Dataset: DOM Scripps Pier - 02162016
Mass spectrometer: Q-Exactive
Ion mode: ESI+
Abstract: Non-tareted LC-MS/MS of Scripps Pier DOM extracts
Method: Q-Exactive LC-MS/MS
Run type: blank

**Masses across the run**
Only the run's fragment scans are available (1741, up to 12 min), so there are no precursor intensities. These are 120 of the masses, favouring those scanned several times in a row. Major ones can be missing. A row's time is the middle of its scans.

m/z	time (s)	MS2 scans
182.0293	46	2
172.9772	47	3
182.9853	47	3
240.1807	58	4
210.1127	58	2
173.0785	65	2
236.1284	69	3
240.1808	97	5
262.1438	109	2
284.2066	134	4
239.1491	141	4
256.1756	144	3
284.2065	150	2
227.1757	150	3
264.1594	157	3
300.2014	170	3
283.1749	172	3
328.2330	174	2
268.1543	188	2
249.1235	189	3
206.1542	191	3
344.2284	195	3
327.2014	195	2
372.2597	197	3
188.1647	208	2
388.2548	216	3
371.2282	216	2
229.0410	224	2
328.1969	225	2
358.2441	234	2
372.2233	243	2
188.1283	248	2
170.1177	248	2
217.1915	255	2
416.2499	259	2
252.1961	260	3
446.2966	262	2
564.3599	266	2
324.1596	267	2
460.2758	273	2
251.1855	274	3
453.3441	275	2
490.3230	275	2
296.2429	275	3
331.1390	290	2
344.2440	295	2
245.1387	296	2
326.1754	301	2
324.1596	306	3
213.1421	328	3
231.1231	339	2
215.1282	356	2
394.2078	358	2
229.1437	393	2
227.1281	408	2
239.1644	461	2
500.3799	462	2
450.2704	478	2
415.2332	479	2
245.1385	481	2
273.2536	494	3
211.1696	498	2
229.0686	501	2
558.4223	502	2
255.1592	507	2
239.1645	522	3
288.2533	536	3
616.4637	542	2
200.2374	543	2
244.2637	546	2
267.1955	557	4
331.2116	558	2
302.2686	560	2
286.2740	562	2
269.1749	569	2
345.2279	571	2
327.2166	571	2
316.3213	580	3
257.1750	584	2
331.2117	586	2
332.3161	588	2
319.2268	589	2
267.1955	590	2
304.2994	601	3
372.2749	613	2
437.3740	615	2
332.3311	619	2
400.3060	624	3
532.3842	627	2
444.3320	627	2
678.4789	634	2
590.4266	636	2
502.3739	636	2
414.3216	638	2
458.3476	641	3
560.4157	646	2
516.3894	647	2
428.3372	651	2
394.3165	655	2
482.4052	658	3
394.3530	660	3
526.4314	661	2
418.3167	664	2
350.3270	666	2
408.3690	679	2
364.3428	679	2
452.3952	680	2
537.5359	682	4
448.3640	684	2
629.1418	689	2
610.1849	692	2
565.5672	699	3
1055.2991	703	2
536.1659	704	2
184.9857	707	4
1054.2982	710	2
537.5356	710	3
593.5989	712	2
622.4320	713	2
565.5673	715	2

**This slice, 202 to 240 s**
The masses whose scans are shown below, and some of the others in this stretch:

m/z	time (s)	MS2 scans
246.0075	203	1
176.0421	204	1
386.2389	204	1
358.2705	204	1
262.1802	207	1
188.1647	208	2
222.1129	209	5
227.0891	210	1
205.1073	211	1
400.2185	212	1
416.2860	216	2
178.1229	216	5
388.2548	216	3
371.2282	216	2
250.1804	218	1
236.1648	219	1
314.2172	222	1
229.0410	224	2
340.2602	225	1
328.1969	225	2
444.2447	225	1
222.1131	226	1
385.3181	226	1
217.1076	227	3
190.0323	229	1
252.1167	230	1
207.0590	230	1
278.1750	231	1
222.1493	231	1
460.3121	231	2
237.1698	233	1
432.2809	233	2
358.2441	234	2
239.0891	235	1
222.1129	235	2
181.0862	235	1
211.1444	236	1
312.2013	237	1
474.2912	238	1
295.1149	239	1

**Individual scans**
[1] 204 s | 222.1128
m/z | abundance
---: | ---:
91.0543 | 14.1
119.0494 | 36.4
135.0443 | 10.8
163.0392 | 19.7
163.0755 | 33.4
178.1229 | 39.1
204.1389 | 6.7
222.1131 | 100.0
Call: The ion is C12H16NO3+.
Annotated peaks:
91.0543: C7H7+
119.0494: C8H7O+
135.0443: C8H7O2+ loss of C4H9NO
163.0392: C9H7O3+ loss of C3H9N
163.0755: C10H11O2+ loss of C2H5NO
178.1229: C11H16NO+ loss of CO2
222.1131: C12H16NO3+ (precursor)

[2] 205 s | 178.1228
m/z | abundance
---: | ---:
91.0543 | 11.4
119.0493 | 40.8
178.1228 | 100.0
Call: The ion is C11H16NO+.
Annotated peaks:
91.0543: C7H7+ loss of C4H9NO
119.0493: C8H7O+ loss of C3H9N
178.1228: C11H16NO+ (precursor)

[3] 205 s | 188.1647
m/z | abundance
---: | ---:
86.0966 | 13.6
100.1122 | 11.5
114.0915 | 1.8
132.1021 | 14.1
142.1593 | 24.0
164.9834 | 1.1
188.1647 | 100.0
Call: C10H22NO2+; most likely C10H21NO2 as [M+H]+. No structure assigned. Likely class: Carboxylic acids and derivatives.
Annotated peaks:
86.0966: C5H12N+
100.1122: C6H14N+ loss of C4H8O2
114.0915: C6H12NO+ loss of C4H10O
132.1021: C6H14NO2+ loss of C4H8
142.1593: C9H20N+ loss of CH2O2
188.1647: C10H22NO2+ (precursor)
Candidates for C10H21NO2 [M+H]+, with the chance of each:
0.36 2-(dibutylamino)acetic acid, CCCCN(CCCC)CC(=O)O
0.64 not listed

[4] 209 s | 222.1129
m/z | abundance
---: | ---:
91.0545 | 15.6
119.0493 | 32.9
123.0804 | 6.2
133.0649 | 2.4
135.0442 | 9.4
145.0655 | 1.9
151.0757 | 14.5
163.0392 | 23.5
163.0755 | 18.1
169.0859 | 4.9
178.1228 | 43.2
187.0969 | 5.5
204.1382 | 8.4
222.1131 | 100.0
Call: The ion is C12H16NO3+.
Annotated peaks:
91.0545: C7H7+
119.0493: C8H7O+
123.0804: C8H11O+ loss of C4H5NO2
133.0649: C9H9O+ loss of C3H7NO2
135.0442: C8H7O2+ loss of C4H9NO
145.0655: C10H9O+ loss of C2H7NO2
151.0757: C9H11O2+ loss of C3H5NO
163.0392: C9H7O3+ loss of C3H9N
163.0755: C10H11O2+ loss of C2H5NO
169.0859: C9H13O3+ loss of C3H3N
178.1228: C11H16NO+ loss of CO2
222.1131: C12H16NO3+ (precursor)

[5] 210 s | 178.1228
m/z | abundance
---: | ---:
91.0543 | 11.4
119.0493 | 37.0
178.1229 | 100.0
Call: The ion is C11H16NO+.
Annotated peaks:
91.0543: C7H7+ loss of C4H9NO
119.0493: C8H7O+ loss of C3H9N
178.1229: C11H16NO+ (precursor)
Candidates for C11H16NO [M]+, with the chance of each:
0.28 trimethyl(phenacyl)azanium, C[N+](C)(C)CC(=O)c1ccccc1
0.18 (2-formylphenyl)methyl-trimethylazanium, C[N+](C)(C)Cc1ccccc1C=O
0.13 [(E)-2-(4-hydroxyphenyl)ethenyl]-trimethylazanium, C[N+](C)(C)C=Cc1ccc(O)cc1
0.05 trimethyl-(4-methylbenzoyl)azanium, Cc1ccc(C(=O)[N+](C)(C)C)cc1
0.36 not listed

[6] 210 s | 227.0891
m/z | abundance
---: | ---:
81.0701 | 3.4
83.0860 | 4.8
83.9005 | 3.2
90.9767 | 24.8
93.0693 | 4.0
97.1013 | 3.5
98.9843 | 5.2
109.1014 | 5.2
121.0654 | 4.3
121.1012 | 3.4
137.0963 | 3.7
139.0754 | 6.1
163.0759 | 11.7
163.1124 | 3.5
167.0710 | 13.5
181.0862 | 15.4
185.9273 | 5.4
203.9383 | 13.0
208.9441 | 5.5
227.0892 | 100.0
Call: The ion is C9H16NaO5+. Another ion of the same compound would help confirm this.

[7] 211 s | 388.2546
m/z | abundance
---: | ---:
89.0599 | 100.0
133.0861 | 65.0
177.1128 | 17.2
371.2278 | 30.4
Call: Best structure, with high confidence: Octaethylene glycol, OCCOCCOCCOCCOCCOCCOCCOCCO (C16H34O9, [M+NH4]+). Likely class: Organooxygen compounds.
Annotated peaks:
89.0599: C4H9O2+ (*CCOCCO)
133.0861: C6H13O3+ (*CCOCCOCCO)
177.1128: C8H17O4+ (*CCOCCOCCOCCO)
371.2278: C16H35O9+ loss of NH3
Candidates for C16H34O9 [M+NH4]+, with the chance of each:
0.92 Octaethylene glycol, OCCOCCOCCOCCOCCOCCOCCOCCO
0.08 not listed

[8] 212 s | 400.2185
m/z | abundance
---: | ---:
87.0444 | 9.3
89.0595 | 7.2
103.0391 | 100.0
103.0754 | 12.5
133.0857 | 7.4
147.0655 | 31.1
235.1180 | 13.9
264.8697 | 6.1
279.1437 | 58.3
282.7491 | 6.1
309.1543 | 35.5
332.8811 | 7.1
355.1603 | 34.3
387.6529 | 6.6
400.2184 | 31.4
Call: C16H34NO10+; most likely C16H30O10 as [M+NH4]+. No structure assigned.
Annotated peaks:
87.0444: C4H7O2+
89.0595: C4H9O2+
103.0391: C4H7O3+
103.0754: C5H11O2+
133.0857: C6H13O3+
147.0655: C6H11O4+
235.1180: C10H19O6+
279.1437: C12H23O7+
309.1543: C13H25O8+ loss of C3H9NO2
355.1603: C14H27O10+ loss of C2H7N
400.2184: C16H34NO10+ (precursor)
Candidates for C16H30O10 [M+NH4]+, with the chance of each:
0.16 CCOC(=O)COCCOCCOCCOCCOCCOCC(=O)O (in silico)
0.04 COC(=O)COCCOCCOCCOCCOCCOCC(=O)OC
0.04 COC(=O)CCOCCOCCOCCOCCOCCOCC(=O)O
0.76 not listed

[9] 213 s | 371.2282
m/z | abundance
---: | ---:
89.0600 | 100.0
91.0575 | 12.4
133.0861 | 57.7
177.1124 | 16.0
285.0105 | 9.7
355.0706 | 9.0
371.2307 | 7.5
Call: Comes out with scan 7, and the two masses fit one molecule, C16H34O9, as [M+NH4]+ there and [M+H]+ here. Best structure, with high confidence: Octaethylene glycol, OCCOCCOCCOCCOCCOCCOCCOCCO (C16H34O9, [M+H]+). Likely class: Organooxygen compounds.
Annotated peaks:
89.0600: C4H9O2+ (*CCOCCO)
133.0861: C6H13O3+ (*CCOCCOCCO)
177.1124: C8H17O4+ (*CCOCCOCCOCCO)
371.2307: C16H35O9+ (precursor)
Candidates for C16H34O9 [M+H]+, with the chance of each:
0.90 Octaethylene glycol, OCCOCCOCCOCCOCCOCCOCCOCCO
0.10 not listed

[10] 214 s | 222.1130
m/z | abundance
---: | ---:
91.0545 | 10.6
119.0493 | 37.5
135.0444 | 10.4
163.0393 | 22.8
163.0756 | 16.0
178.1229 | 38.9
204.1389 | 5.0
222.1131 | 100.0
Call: The ion is C12H16NO3+.
Annotated peaks:
91.0545: C7H7+
119.0493: C8H7O+
135.0444: C8H7O2+ loss of C4H9NO
163.0393: C9H7O3+ loss of C3H9N
163.0756: C10H11O2+ loss of C2H5NO
178.1229: C11H16NO+ loss of CO2
222.1131: C12H16NO3+ (precursor)

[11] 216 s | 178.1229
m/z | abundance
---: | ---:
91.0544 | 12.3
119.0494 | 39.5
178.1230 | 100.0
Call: The ion is C11H16NO+.
Annotated peaks:
91.0544: C7H7+ loss of C4H9NO
119.0494: C8H7O+ loss of C3H9N
178.1230: C11H16NO+ (precursor)
Candidates for C11H16NO [M]+, with the chance of each:
0.28 trimethyl(phenacyl)azanium, C[N+](C)(C)CC(=O)c1ccccc1
0.18 (2-formylphenyl)methyl-trimethylazanium, C[N+](C)(C)Cc1ccccc1C=O
0.13 [(E)-2-(4-hydroxyphenyl)ethenyl]-trimethylazanium, C[N+](C)(C)C=Cc1ccc(O)cc1
0.05 trimethyl-(4-methylbenzoyl)azanium, Cc1ccc(C(=O)[N+](C)(C)C)cc1
0.36 not listed

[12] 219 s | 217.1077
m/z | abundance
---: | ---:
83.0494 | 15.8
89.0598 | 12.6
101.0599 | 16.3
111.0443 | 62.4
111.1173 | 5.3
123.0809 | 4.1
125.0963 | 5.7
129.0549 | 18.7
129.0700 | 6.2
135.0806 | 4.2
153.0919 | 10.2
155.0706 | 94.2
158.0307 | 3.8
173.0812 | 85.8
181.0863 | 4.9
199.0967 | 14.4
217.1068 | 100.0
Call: The ion is C10H17O5+.
Annotated peaks:
83.0494: C5H7O+
89.0598: C4H9O2+
101.0599: C5H9O2+
111.0443: C6H7O2+
111.1173: C8H15+
123.0809: C8H11O+ loss of C2H6O4
125.0963: C8H13O+ loss of C2H4O4
129.0549: C6H9O3+ loss of C4H8O2
135.0806: C9H11O+
153.0919: C9H13O2+ loss of CH2O2 + H2O
155.0706: C8H11O3+ loss of C2H6O2
173.0812: C8H13O4+ loss of C2H4O
181.0863: C10H13O3+ loss of 2 H2O
199.0967: C10H15O4+ loss of H2O
217.1068: C10H17O5+ (precursor)

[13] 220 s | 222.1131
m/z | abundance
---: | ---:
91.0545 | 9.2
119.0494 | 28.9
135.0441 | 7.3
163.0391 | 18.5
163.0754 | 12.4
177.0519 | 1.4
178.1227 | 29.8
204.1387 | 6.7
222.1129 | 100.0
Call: The ion is C12H16NO3+. Possibly formed in the source.
Annotated peaks:
91.0545: C7H7+
119.0494: C8H7O+
135.0441: C8H7O2+ loss of C4H9NO
163.0391: C9H7O3+ loss of C3H9N
163.0754: C10H11O2+ loss of C2H5NO
178.1227: C11H16NO+ loss of CO2
222.1129: C12H16NO3+ (precursor)

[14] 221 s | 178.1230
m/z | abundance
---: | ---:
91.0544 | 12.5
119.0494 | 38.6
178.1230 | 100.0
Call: The ion is C11H16NO+.
Annotated peaks:
91.0544: C7H7+ loss of C4H9NO
119.0494: C8H7O+ loss of C3H9N
178.1230: C11H16NO+ (precursor)
Candidates for C11H16NO [M]+, with the chance of each:
0.19 trimethyl(phenacyl)azanium, C[N+](C)(C)CC(=O)c1ccccc1
0.06 [(E)-2-(4-hydroxyphenyl)ethenyl]-trimethylazanium, C[N+](C)(C)C=Cc1ccc(O)cc1
0.06 trimethyl-(4-methylbenzoyl)azanium, Cc1ccc(C(=O)[N+](C)(C)C)cc1
0.04 (2-formylphenyl)methyl-trimethylazanium, C[N+](C)(C)Cc1ccccc1C=O
0.65 not listed

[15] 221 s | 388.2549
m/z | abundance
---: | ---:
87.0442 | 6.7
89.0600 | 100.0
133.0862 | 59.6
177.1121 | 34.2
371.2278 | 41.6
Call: Best structure, with high confidence: Octaethylene glycol, OCCOCCOCCOCCOCCOCCOCCOCCO (C16H34O9, [M+NH4]+). Likely class: Organooxygen compounds.
Annotated peaks:
87.0442: C4H7O2+
89.0600: C4H9O2+ (*CCOCCO)
133.0862: C6H13O3+ (*CCOCCOCCO)
177.1121: C8H17O4+ (*CCOCCOCCOCCO)
371.2278: C16H35O9+ loss of NH3
Candidates for C16H34O9 [M+NH4]+, with the chance of each:
0.92 Octaethylene glycol, OCCOCCOCCOCCOCCOCCOCCOCCO
0.08 not listed

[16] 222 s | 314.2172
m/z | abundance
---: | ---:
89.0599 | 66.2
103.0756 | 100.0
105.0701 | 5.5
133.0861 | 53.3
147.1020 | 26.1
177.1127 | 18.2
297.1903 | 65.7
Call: [M+NH4]+ of C13H28O7, probably hexaethylene glycol monomethyl ether, COCCOCCOCCOCCOCCOCCO. Likely class: Organooxygen compounds.
Annotated peaks:
89.0599: C4H9O2+
103.0756: C5H11O2+ (*CCOCCOC)
105.0701: C8H9+
133.0861: C6H13O3+
147.1020: C7H15O3+ (*CCOCCOCCOC)
297.1903: C13H29O7+ loss of NH3
Candidates for C13H28O7 [M+NH4]+, with the chance of each:
0.80 hexaethylene glycol monomethyl ether, COCCOCCOCCOCCOCCOCCO
0.20 not listed

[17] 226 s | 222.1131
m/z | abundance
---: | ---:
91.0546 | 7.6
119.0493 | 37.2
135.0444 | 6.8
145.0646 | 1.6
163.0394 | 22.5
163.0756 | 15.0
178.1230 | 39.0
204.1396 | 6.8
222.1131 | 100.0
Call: The ion is C12H16NO3+. Possibly formed in the source.
Annotated peaks:
91.0546: C7H7+
119.0493: C8H7O+
135.0444: C8H7O2+ loss of C4H9NO
145.0646: C10H9O+ loss of C2H7NO2
163.0394: C9H7O3+ loss of C3H9N
163.0756: C10H11O2+ loss of C2H5NO
178.1230: C11H16NO+ loss of CO2
222.1131: C12H16NO3+ (precursor)

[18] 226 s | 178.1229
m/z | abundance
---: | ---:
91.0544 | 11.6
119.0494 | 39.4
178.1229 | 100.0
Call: The ion is C11H16NO+.
Annotated peaks:
91.0544: C7H7+ loss of C4H9NO
119.0494: C8H7O+ loss of C3H9N
178.1229: C11H16NO+ (precursor)

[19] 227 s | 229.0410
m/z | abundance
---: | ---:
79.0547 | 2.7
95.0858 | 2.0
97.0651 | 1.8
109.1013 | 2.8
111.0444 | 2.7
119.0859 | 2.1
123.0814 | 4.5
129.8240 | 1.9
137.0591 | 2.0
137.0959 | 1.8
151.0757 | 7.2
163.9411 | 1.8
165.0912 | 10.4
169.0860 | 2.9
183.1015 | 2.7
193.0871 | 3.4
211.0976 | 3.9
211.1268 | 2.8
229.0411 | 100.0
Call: The ion is C10H10N2NaOS+. Another ion of the same compound would help confirm this.

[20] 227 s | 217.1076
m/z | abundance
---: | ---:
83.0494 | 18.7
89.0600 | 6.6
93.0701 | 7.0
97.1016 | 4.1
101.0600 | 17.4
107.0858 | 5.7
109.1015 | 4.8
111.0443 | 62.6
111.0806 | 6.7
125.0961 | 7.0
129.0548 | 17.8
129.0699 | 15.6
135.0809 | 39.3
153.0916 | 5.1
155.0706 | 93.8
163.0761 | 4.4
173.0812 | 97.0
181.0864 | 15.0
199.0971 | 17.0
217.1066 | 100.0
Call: The ion is C10H17O5+.
Annotated peaks:
83.0494: C5H7O+
89.0600: C4H9O2+
93.0701: C7H9+
97.1016: C7H13+
101.0600: C5H9O2+
107.0858: C8H11+
109.1015: C8H13+
111.0443: C6H7O2+
111.0806: C7H11O+
125.0961: C8H13O+ loss of C2H4O4
129.0548: C6H9O3+ loss of C4H8O2
135.0809: C9H11O+
153.0916: C9H13O2+ loss of CH2O2 + H2O
155.0706: C8H11O3+ loss of C2H6O2
163.0761: C10H11O2+ loss of 3 H2O
173.0812: C8H13O4+ loss of C2H4O
181.0864: C10H13O3+ loss of 2 H2O
199.0971: C10H15O4+ loss of H2O
217.1066: C10H17O5+ (precursor)

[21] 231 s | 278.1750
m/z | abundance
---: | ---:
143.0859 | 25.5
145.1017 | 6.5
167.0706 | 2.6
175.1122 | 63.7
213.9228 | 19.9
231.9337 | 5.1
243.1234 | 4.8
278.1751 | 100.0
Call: Tentative composition C16H24NO3+.
Annotated peaks:
143.0859: C11H11+
145.1017: C11H13+
167.0706: C9H11O3+
175.1122: C12H15O+
278.1751: C16H24NO3+ (precursor)

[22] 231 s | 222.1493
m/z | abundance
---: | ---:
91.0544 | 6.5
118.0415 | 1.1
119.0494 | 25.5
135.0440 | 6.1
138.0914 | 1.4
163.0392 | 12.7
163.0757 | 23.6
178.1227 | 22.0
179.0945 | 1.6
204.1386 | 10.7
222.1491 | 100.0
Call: The ion is C13H20NO2+.
Annotated peaks:
91.0544: C7H7+
119.0494: C8H7O+
135.0440: C8H7O2+ loss of C5H13N
138.0914: C8H12NO+ loss of C5H8O
163.0757: C10H11O2+ loss of C3H9N
178.1227: C11H16NO+ loss of C2H4O
204.1386: C13H18NO+ loss of H2O
222.1491: C13H20NO2+ (precursor)

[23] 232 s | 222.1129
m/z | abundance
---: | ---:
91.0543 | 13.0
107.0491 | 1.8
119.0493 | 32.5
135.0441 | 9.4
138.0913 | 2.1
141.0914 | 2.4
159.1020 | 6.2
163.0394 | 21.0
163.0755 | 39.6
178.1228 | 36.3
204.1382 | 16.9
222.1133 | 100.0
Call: The ion is C12H16NO3+.
Annotated peaks:
91.0543: C7H7+
107.0491: C7H7O+
119.0493: C8H7O+
135.0441: C8H7O2+ loss of C4H9NO
138.0913: C8H12NO+ loss of C4H4O2
141.0914: C8H13O2+ loss of C4H3NO
163.0394: C9H7O3+ loss of C3H9N
163.0755: C10H11O2+ loss of C2H5NO
178.1228: C11H16NO+ loss of CO2
222.1133: C12H16NO3+ (precursor)

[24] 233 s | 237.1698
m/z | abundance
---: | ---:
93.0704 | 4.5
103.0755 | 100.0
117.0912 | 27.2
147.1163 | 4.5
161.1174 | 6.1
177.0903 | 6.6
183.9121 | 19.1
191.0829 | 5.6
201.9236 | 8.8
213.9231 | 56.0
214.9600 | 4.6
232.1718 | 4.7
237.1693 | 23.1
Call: Tentative composition C11H25O5+. This spectrum alone may not be enough to confirm it.
Annotated peaks:
93.0704: C7H9+
103.0755: C5H11O2+
117.0912: C6H13O2+
147.1163: C11H15+
161.1174: C8H17O3+ loss of C3H8O2
237.1693: C11H25O5+ (precursor)
Candidates for C11H24O5 [M+H]+, with the chance of each:
0.21 CC(O)COC(C)COC(C)COCCO
0.04 CC(CO)OCC(C)OCC(C)OCCO (in silico)
0.75 not listed

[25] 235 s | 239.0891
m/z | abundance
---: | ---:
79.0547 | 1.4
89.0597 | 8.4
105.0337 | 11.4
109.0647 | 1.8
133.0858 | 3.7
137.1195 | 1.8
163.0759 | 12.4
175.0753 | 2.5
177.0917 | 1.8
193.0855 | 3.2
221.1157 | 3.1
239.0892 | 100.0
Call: The ion is C10H16NaO5+. Another ion of the same compound would help confirm this.
Annotated peaks:
79.0547: C6H7+
89.0597: C4H9O2+
105.0337: C7H5O+
109.0647: C7H9O+
133.0858: C6H13O3+
163.0759: C10H11O2+
239.0892: C10H16NaO5+ (precursor)

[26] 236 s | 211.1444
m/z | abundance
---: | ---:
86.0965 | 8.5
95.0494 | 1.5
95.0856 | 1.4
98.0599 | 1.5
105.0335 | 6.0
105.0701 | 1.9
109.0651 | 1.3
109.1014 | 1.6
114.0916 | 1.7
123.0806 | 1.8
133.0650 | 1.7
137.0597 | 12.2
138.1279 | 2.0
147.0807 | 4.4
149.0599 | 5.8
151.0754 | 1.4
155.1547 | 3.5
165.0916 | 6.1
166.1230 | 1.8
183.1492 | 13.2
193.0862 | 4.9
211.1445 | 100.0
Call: Likely Cyclo(proline-leucine), CC(C)CC1NC(=O)C2CCCN2C1=O or a close isomer (C11H18N2O2, [M+H]+). Likely class: Carboxylic acids and derivatives.
Annotated peaks:
86.0965: C5H12N+
95.0494: C6H7O+
95.0856: C7H11+
98.0599: C5H8NO+
105.0335: C7H5O+
105.0701: C8H9+
109.0651: C7H9O+
109.1014: C8H13+
114.0916: C6H12NO+ loss of C5H7NO
123.0806: C8H11O+ loss of C3H8N2O
133.0650: C9H9O+
137.0597: C8H9O2+ loss of C3H10N2
138.1279: C9H16N+ loss of C2H3NO2
147.0807: C10H11O+
151.0754: C9H11O2+ loss of C2H8N2
155.1547: C9H19N2+ loss of C2O2
165.0916: C10H13O2+ loss of CH6N2
166.1230: C10H16NO+ loss of CH3NO
183.1492: C10H19N2O+ loss of CO
211.1445: C11H19N2O2+ (precursor)
Candidates for C11H18N2O2 [M+H]+, with the chance of each:
0.45 Cyclo(proline-leucine), CC(C)CC1NC(=O)C2CCCN2C1=O
0.04 CCCCC1NC(=O)C2CCCN2C1=O
0.51 not listed

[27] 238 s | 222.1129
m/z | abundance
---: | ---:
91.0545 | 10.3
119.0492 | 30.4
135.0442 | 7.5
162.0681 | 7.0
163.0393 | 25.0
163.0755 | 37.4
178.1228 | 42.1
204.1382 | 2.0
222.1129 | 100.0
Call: The ion is C12H16NO3+.
Annotated peaks:
91.0545: C7H7+
119.0492: C8H7O+
135.0442: C8H7O2+ loss of C4H9NO
162.0681: C10H10O2+•
163.0393: C9H7O3+ loss of C3H9N
163.0755: C10H11O2+ loss of C2H5NO
178.1228: C11H16NO+ loss of CO2
222.1129: C12H16NO3+ (precursor)

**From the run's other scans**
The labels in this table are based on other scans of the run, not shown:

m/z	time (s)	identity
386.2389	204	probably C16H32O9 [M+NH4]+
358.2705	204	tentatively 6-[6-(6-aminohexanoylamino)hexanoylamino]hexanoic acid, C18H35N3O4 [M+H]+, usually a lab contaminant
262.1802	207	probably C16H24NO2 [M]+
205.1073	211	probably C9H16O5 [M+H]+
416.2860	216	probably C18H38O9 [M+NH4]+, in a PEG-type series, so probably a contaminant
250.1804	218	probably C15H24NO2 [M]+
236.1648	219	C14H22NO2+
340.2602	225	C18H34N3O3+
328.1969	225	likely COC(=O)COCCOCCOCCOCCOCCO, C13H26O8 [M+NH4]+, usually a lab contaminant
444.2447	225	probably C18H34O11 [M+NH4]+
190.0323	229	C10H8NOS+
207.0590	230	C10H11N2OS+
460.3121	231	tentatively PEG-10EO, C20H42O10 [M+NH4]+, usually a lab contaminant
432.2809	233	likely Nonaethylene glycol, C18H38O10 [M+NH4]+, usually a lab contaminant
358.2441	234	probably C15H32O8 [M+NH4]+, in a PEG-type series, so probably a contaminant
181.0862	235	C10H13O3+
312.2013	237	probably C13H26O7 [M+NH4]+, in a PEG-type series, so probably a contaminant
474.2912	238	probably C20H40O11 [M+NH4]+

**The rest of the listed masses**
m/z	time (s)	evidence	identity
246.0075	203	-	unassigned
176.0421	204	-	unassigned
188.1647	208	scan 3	probably C10H21NO2 [M+H]+
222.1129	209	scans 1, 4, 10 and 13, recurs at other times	C12H16NO3+ (perhaps background, or a peak's tail)
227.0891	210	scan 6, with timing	probably [M+Na]+ of the molecule that gives 205.1073 (C9H16O5)
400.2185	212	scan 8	probably C16H30O10 [M+NH4]+
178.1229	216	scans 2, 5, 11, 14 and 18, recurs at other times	C11H16NO+ (perhaps background, or a peak's tail)
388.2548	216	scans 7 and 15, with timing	probably [M+NH4]+ of the molecule that gives 371.2282 (Octaethylene glycol), usually a lab contaminant
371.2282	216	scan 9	Octaethylene glycol, C16H34O9 [M+H]+, usually a lab contaminant
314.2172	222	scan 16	likely hexaethylene glycol monomethyl ether, C13H28O7 [M+NH4]+, usually a lab contaminant
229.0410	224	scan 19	probably C10H10N2NaOS+
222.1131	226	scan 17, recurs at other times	C12H16NO3+ (perhaps background, or a peak's tail)
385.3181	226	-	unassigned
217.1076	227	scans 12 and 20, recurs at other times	C10H17O5+ (perhaps background, or a peak's tail)
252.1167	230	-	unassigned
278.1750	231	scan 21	tentatively C16H24NO3+
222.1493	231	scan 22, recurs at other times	C13H20NO2+ (perhaps background, or a peak's tail)
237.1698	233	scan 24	tentatively C11H25O5+
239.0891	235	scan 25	probably C10H16NaO5+
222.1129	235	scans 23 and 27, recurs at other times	C12H16NO3+ (perhaps background, or a peak's tail)
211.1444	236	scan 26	likely Cyclo(proline-leucine) or an isomer, C11H18N2O2 [M+H]+
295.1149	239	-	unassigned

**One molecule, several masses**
- At 211 s, 2 masses probably come from one molecule, C9H16O5: 205.1073 [M+H]+ and 227.0891 [M+Na]+.
- At 216 s, 2 masses probably come from one molecule, Octaethylene glycol (C16H34O9), usually a lab contaminant: 371.2282 [M+H]+ and 388.2548 [M+NH4]+.